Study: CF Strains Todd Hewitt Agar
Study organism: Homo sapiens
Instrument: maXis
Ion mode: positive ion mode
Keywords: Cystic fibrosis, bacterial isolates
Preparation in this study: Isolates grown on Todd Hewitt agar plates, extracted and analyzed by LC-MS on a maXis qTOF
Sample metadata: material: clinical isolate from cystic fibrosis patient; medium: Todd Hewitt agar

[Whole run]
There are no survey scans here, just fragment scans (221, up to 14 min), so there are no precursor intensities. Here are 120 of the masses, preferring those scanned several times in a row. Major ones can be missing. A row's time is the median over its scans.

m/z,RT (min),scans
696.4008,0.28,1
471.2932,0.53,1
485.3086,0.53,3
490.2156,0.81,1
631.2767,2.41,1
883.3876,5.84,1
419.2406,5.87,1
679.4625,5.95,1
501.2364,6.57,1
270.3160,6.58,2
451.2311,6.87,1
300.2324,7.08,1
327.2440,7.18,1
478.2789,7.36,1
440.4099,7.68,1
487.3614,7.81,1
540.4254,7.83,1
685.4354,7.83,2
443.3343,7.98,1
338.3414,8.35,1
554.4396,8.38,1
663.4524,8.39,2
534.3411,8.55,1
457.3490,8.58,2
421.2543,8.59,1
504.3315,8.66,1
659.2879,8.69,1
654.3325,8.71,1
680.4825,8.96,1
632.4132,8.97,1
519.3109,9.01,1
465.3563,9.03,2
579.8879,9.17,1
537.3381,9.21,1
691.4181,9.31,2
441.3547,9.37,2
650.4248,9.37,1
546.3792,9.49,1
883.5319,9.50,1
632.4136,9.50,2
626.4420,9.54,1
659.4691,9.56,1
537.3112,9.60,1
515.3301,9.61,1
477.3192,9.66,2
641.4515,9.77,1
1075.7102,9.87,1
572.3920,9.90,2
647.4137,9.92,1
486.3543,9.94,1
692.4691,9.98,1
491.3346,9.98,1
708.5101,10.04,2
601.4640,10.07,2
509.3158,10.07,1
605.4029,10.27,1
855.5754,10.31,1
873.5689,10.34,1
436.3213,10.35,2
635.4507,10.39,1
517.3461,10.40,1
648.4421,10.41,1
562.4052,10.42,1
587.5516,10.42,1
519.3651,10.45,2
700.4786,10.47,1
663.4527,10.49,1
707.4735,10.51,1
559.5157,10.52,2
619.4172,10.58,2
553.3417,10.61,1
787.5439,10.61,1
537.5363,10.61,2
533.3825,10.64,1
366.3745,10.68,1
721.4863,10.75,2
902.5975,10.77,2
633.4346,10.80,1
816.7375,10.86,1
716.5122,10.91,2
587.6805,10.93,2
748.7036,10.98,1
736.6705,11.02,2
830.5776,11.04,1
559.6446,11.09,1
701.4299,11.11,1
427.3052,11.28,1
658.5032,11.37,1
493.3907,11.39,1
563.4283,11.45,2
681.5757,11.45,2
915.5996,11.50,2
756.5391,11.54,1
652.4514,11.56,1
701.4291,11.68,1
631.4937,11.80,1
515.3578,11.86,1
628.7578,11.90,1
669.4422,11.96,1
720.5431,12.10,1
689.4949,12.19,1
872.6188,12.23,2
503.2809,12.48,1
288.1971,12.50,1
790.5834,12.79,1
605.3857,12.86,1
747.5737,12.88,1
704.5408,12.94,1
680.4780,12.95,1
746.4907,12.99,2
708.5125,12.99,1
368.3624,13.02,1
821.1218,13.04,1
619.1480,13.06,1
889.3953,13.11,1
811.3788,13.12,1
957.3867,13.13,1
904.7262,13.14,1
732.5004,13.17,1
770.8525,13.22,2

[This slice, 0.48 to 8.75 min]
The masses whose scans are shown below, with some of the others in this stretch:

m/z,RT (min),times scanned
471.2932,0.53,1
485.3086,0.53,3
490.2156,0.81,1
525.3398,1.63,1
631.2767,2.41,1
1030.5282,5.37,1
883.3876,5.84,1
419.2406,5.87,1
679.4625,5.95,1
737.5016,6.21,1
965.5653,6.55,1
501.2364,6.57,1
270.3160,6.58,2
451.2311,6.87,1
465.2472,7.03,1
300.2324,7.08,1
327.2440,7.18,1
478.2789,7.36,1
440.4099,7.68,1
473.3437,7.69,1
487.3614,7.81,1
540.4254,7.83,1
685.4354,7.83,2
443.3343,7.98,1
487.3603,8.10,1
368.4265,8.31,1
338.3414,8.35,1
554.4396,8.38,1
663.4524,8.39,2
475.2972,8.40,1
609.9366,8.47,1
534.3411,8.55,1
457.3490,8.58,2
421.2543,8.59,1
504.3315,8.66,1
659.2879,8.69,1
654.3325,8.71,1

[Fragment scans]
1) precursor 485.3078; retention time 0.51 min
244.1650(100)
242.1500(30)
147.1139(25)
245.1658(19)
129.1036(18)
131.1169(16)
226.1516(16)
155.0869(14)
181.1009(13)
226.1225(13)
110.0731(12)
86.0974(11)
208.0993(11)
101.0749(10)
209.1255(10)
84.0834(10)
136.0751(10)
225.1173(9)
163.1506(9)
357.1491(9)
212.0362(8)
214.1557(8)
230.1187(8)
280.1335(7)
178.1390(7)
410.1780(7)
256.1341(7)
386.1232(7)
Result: Small ions: 86.0974 C5H12N+.

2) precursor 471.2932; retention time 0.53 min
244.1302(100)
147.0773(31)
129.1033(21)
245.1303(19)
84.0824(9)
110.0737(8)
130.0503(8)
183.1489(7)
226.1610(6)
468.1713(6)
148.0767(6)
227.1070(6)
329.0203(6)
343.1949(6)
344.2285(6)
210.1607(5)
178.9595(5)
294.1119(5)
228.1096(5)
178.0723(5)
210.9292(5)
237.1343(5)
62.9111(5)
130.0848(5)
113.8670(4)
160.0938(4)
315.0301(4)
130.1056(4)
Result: C21H39N6O6+; most likely C21H38N6O6 as [M+H]+. No structure assigned. (p = 0.75).
Chance of each structure for C21H38N6O6 [M+H]+: CC(C)C(NC(=O)C(N)CCCCN)C(=O)N1CCCC1C(=O)NC(CCC(N)=O)C(=O)O (in silico) 18% | something else 82%
Annotated peaks: 130.0503 C5H8NO3+ | 130.0848 C6H12NO2+ | 147.0773 C5H11N2O3+ | 178.0723 C7H8N5O+ | 183.1489 C10H19N2O+ | 227.1070 C15H15O2+ | 343.1949 C15H27N4O5+ | 344.2285 C15H30N5O4+

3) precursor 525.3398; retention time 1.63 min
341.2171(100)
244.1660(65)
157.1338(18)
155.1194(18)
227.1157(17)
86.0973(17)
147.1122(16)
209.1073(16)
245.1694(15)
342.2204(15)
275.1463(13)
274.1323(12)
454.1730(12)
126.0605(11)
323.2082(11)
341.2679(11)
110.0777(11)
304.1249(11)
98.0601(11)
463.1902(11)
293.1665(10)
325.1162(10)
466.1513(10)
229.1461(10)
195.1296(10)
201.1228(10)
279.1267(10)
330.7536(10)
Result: Small ions: 157.1338 C8H17N2O+, 86.0973 C5H12N+.

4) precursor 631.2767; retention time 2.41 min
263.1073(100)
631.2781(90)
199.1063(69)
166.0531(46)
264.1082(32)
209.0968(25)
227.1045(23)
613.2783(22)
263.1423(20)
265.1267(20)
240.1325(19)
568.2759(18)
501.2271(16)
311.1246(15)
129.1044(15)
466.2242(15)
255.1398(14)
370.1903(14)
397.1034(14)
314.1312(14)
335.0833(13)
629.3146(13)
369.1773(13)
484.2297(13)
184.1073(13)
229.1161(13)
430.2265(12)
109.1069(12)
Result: C26H43N6O10S+; most likely C26H42N6O10S as [M+H]+. No structure assigned. (p = 0.85). Class: Polypeptides. This scan alone may not settle the call.
Chance of each structure for C26H42N6O10S [M+H]+: CS(=O)CCC(NC(=O)C1CCCN1C(=O)C(CCC(=O)O)NC(=O)C(CCCCN)NC(=O)C1CCC(=O)N1)C(=O)O (in silico) 19% | something else 81%
Annotated peaks: 166.0531 C5H12NO3S+ | 184.1073 C8H14N3O2+ | 199.1063 C9H15N2O3+ | 240.1325 C11H18N3O3+ | 631.2781 C26H43N6O10S+ (precursor)

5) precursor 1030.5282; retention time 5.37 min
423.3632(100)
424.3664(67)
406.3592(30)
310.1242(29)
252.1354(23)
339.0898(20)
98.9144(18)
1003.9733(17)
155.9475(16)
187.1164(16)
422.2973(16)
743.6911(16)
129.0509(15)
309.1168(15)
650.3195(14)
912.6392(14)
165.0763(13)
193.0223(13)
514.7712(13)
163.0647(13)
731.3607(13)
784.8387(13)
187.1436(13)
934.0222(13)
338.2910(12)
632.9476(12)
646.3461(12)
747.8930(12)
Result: [M+H]+ of C51H80O21; a weak lead is 3-(4'O-Malonyl)Rha(1-2)Gal(1-2)GluA-Soyasaponenol B( NMR), CC1OC(OC2C(OC3C(OC4CCC5(C)C(CCC6(C)C5CC=C5C7CC(C)(C)CC(O)C7(C)CCC56C)C4(C)CO)OC(C(=O)O)C(O)C3O)OC(CO)C(O)C2O)C(O)C(O)C1OC(=O)CC(=O)O or something close to it. What was isolated is the M+1 isotope of that ion. (p = 0.57)

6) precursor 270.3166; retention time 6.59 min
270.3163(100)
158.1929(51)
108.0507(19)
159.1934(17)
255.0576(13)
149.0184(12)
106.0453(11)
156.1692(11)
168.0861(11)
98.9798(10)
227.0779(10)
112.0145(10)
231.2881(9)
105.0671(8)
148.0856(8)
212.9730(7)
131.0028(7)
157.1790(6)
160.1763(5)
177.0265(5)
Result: Best ion formula, uncertain: C18H40N+. This scan alone may not settle the call. Some main peaks are unassigned, so the spectrum may be mixed.

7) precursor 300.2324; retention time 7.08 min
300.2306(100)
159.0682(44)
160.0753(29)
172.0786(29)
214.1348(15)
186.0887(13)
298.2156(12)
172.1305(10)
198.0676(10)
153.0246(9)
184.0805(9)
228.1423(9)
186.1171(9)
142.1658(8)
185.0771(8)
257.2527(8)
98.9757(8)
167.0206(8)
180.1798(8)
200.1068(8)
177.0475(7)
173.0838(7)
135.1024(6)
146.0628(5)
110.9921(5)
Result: C20H30NO+; most likely C20H29NO as [M+H]+. No structure assigned.

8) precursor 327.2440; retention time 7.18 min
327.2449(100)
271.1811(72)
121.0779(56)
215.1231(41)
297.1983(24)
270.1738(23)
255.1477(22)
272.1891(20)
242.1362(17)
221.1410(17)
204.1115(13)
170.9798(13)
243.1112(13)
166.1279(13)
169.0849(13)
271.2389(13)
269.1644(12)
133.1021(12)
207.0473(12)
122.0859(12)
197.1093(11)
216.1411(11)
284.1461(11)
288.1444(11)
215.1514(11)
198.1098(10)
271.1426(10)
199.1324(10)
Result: Best ion formula, uncertain: C21H31N2O+. This scan alone may not settle the call. Some main peaks are unassigned, so the spectrum may be mixed.

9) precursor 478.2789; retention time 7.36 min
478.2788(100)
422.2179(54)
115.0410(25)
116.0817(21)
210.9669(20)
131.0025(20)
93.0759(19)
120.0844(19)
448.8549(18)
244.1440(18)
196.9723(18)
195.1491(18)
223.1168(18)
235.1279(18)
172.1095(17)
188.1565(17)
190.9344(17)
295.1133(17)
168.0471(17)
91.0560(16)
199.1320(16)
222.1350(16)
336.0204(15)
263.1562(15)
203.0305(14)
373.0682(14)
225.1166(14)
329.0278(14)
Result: Mass differences fit C4H8 to 422.2179.

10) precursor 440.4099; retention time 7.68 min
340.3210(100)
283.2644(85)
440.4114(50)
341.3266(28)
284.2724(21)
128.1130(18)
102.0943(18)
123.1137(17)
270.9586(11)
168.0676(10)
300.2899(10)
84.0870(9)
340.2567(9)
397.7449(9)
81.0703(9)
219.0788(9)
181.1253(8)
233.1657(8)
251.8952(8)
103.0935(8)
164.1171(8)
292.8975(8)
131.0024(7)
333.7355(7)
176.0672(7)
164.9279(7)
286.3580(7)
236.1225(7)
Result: Best ion formula, uncertain: C27H54NO3+. (p = 0.61).
Annotated peaks: 81.0703 C6H9+ | 283.2644 C18H35O2+ | 300.2899 C18H38NO2+ | 340.3210 C21H42NO2+ | 440.4114 C27H54NO3+ (precursor)

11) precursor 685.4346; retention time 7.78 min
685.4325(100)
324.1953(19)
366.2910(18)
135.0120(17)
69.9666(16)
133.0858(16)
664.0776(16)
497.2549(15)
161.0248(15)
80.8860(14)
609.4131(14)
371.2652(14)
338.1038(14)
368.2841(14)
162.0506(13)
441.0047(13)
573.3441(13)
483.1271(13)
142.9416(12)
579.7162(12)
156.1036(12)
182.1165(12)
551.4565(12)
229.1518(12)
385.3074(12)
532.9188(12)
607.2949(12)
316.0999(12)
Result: Ion formula C42H63NaO4P+; adduct and structure open. This ion alone may not settle the call.

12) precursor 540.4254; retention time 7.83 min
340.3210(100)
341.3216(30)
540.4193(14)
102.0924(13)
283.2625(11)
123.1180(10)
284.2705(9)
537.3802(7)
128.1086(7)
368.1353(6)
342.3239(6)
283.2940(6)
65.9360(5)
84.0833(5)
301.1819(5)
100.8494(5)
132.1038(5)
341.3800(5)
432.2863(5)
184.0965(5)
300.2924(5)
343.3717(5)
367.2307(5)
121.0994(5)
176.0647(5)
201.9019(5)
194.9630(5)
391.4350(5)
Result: Best ion formula, uncertain: C31H58NO6+. (p = 0.89).
Annotated peaks: 102.0924 C5H12NO+ | 121.0994 C9H13+ | 184.0965 C9H14NO3+ | 283.2625 C18H35O2+ | 340.3210 C21H42NO2+ | 540.4193 C31H58NO6+ (precursor)

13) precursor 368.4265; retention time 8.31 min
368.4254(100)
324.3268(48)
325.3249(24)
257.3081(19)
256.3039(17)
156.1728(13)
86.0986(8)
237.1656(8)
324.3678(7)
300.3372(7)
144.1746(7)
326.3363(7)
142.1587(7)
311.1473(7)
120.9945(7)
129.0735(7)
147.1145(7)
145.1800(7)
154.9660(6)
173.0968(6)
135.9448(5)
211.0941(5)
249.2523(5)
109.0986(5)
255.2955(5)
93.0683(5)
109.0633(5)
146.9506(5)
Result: C25H54N+; most likely C25H54N as [M]+. No structure assigned.

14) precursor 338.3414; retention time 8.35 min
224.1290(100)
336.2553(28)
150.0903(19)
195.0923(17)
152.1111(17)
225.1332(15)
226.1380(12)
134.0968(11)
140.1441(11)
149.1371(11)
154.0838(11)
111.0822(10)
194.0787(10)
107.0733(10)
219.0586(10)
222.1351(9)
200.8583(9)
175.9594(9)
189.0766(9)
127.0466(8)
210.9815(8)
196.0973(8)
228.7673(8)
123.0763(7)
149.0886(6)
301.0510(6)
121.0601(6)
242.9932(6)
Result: Small ions: 140.1441 C9H18N+, 134.0968 C9H12N+.

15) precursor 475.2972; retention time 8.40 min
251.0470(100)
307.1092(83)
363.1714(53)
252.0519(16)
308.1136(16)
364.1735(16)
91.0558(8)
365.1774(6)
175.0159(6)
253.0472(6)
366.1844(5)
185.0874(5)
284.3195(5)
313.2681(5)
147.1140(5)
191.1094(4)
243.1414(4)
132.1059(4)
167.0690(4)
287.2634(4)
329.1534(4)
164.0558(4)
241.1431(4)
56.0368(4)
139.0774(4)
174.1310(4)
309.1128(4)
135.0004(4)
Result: [M+H]+ of C28H43O4P; best candidate, uncertain: bis(2,4-ditert-butylphenyl) hydrogen phosphate, CC(C)(C)c1ccc(OP(=O)(O)Oc2ccc(C(C)(C)C)cc2C(C)(C)C)c(C(C)(C)C)c1. (p = 0.67). Class: Organic phosphoric acids and derivatives.
Chance of each structure for C28H43O4P [M+H]+: bis(2,4-ditert-butylphenyl) hydrogen phosphate, CC(C)(C)c1ccc(OP(=O)(O)Oc2ccc(C(C)(C)C)cc2C(C)(C)C)c(C(C)(C)C)c1 67% | something else 33%
Annotated peaks: 307.1092 C16H20O4P+ | 363.1714 C20H28O4P+

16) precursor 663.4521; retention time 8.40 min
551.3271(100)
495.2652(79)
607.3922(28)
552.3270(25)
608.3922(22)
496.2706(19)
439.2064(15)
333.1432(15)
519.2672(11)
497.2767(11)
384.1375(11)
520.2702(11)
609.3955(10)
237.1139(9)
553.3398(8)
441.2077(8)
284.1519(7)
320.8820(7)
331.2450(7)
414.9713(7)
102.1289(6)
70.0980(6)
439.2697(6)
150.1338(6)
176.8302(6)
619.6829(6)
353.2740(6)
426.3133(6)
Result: Tentative: Tris(2,4-di-tert-butylphenyl)phosphate (C42H63O4P, [M+H]+), CC(C)(C)c1ccc(OP(=O)(Oc2ccc(C(C)(C)C)cc2C(C)(C)C)Oc2ccc(C(C)(C)C)cc2C(C)(C)C)c(C(C)(C)C)c1, or a close isomer.
Annotated peaks: 495.2652 C30H40O4P+ | 497.2767 C30H42O4P+ | 551.3271 C34H48O4P+ | 553.3398 C34H50O4P+ | 607.3922 C38H56O4P+ loss of C4H8

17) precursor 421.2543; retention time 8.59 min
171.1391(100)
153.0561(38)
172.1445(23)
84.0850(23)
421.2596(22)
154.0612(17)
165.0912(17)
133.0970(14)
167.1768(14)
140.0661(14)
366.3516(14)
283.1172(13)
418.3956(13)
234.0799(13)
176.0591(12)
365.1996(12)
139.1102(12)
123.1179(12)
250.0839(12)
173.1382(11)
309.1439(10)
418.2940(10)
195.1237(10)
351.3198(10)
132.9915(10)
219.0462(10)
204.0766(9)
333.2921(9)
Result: Small ions: 173.1382 C7H17N4O+.

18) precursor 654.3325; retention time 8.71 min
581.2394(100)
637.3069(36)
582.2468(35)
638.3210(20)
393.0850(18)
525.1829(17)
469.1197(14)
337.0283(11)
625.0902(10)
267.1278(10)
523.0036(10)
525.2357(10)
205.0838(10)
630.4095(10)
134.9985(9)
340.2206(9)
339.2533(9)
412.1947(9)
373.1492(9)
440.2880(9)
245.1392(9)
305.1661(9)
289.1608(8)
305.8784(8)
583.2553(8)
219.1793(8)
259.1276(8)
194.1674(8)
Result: Best ion formula, uncertain: C33H54NO8P2+. The call may need more than this one scan. (p = 0.61).
Chance of each structure for C33H50O8P2 [M+NH4]+: CC(C)(C)c1ccc(OP2(=O)OCC3(CO2)COP(=O)(Oc2ccc(C(C)(C)C)cc2C(C)(C)C)OC3)c(C(C)(C)C)c1 30% | something else 70%
Annotated peaks: 205.0838 C12H13O3+ | 245.1392 C12H21O5+ | 339.2533 C20H35O4+ | 393.0850 C15H23O8P2+ | 469.1197 C21H27O8P2+ | 525.1829 C25H35O8P2+ | 581.2394 C29H43O8P2+ loss of C4H11N | 583.2553 C29H45O8P2+ loss of C4H9N | 637.3069 C33H51O8P2+ loss of NH3

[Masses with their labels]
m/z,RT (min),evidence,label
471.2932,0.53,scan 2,probably C21H38N6O6 [M+H]+
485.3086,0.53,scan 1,unknown
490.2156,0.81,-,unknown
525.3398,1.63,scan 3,unknown
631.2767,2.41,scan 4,probably C26H42N6O10S [M+H]+
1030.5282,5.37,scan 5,perhaps an isotope peak of C51H81O21+
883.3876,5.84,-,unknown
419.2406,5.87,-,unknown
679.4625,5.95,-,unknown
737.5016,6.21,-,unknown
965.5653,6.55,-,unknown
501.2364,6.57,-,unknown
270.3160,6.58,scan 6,tentatively C18H40N+ (the spectrum may be mixed)
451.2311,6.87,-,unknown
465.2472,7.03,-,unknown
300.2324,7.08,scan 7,probably C20H29NO [M+H]+
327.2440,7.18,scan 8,tentatively C21H31N2O+ (the spectrum may be mixed)
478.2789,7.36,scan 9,unknown
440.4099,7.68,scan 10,tentatively C27H54NO3+
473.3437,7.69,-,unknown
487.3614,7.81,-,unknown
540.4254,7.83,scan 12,tentatively C31H58NO6+
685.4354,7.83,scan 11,probably C42H63NaO4P+
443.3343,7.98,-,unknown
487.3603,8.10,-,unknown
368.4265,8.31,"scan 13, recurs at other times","probably C25H54N [M]+ (perhaps background, or a peak's tail)"
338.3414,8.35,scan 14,unknown
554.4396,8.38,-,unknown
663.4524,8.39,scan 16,"tentatively Tris(2,4-di-tert-butylphenyl)phosphate or an isomer, C42H63O4P [M+H]+, usually a lab contaminant"
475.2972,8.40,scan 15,"tentatively bis(2,4-ditert-butylphenyl) hydrogen phosphate, C28H43O4P [M+H]+, usually a lab contaminant"
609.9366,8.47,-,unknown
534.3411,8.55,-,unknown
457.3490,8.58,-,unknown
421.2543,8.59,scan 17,unknown
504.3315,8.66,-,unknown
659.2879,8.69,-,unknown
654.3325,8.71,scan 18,tentatively C33H54NO8P2+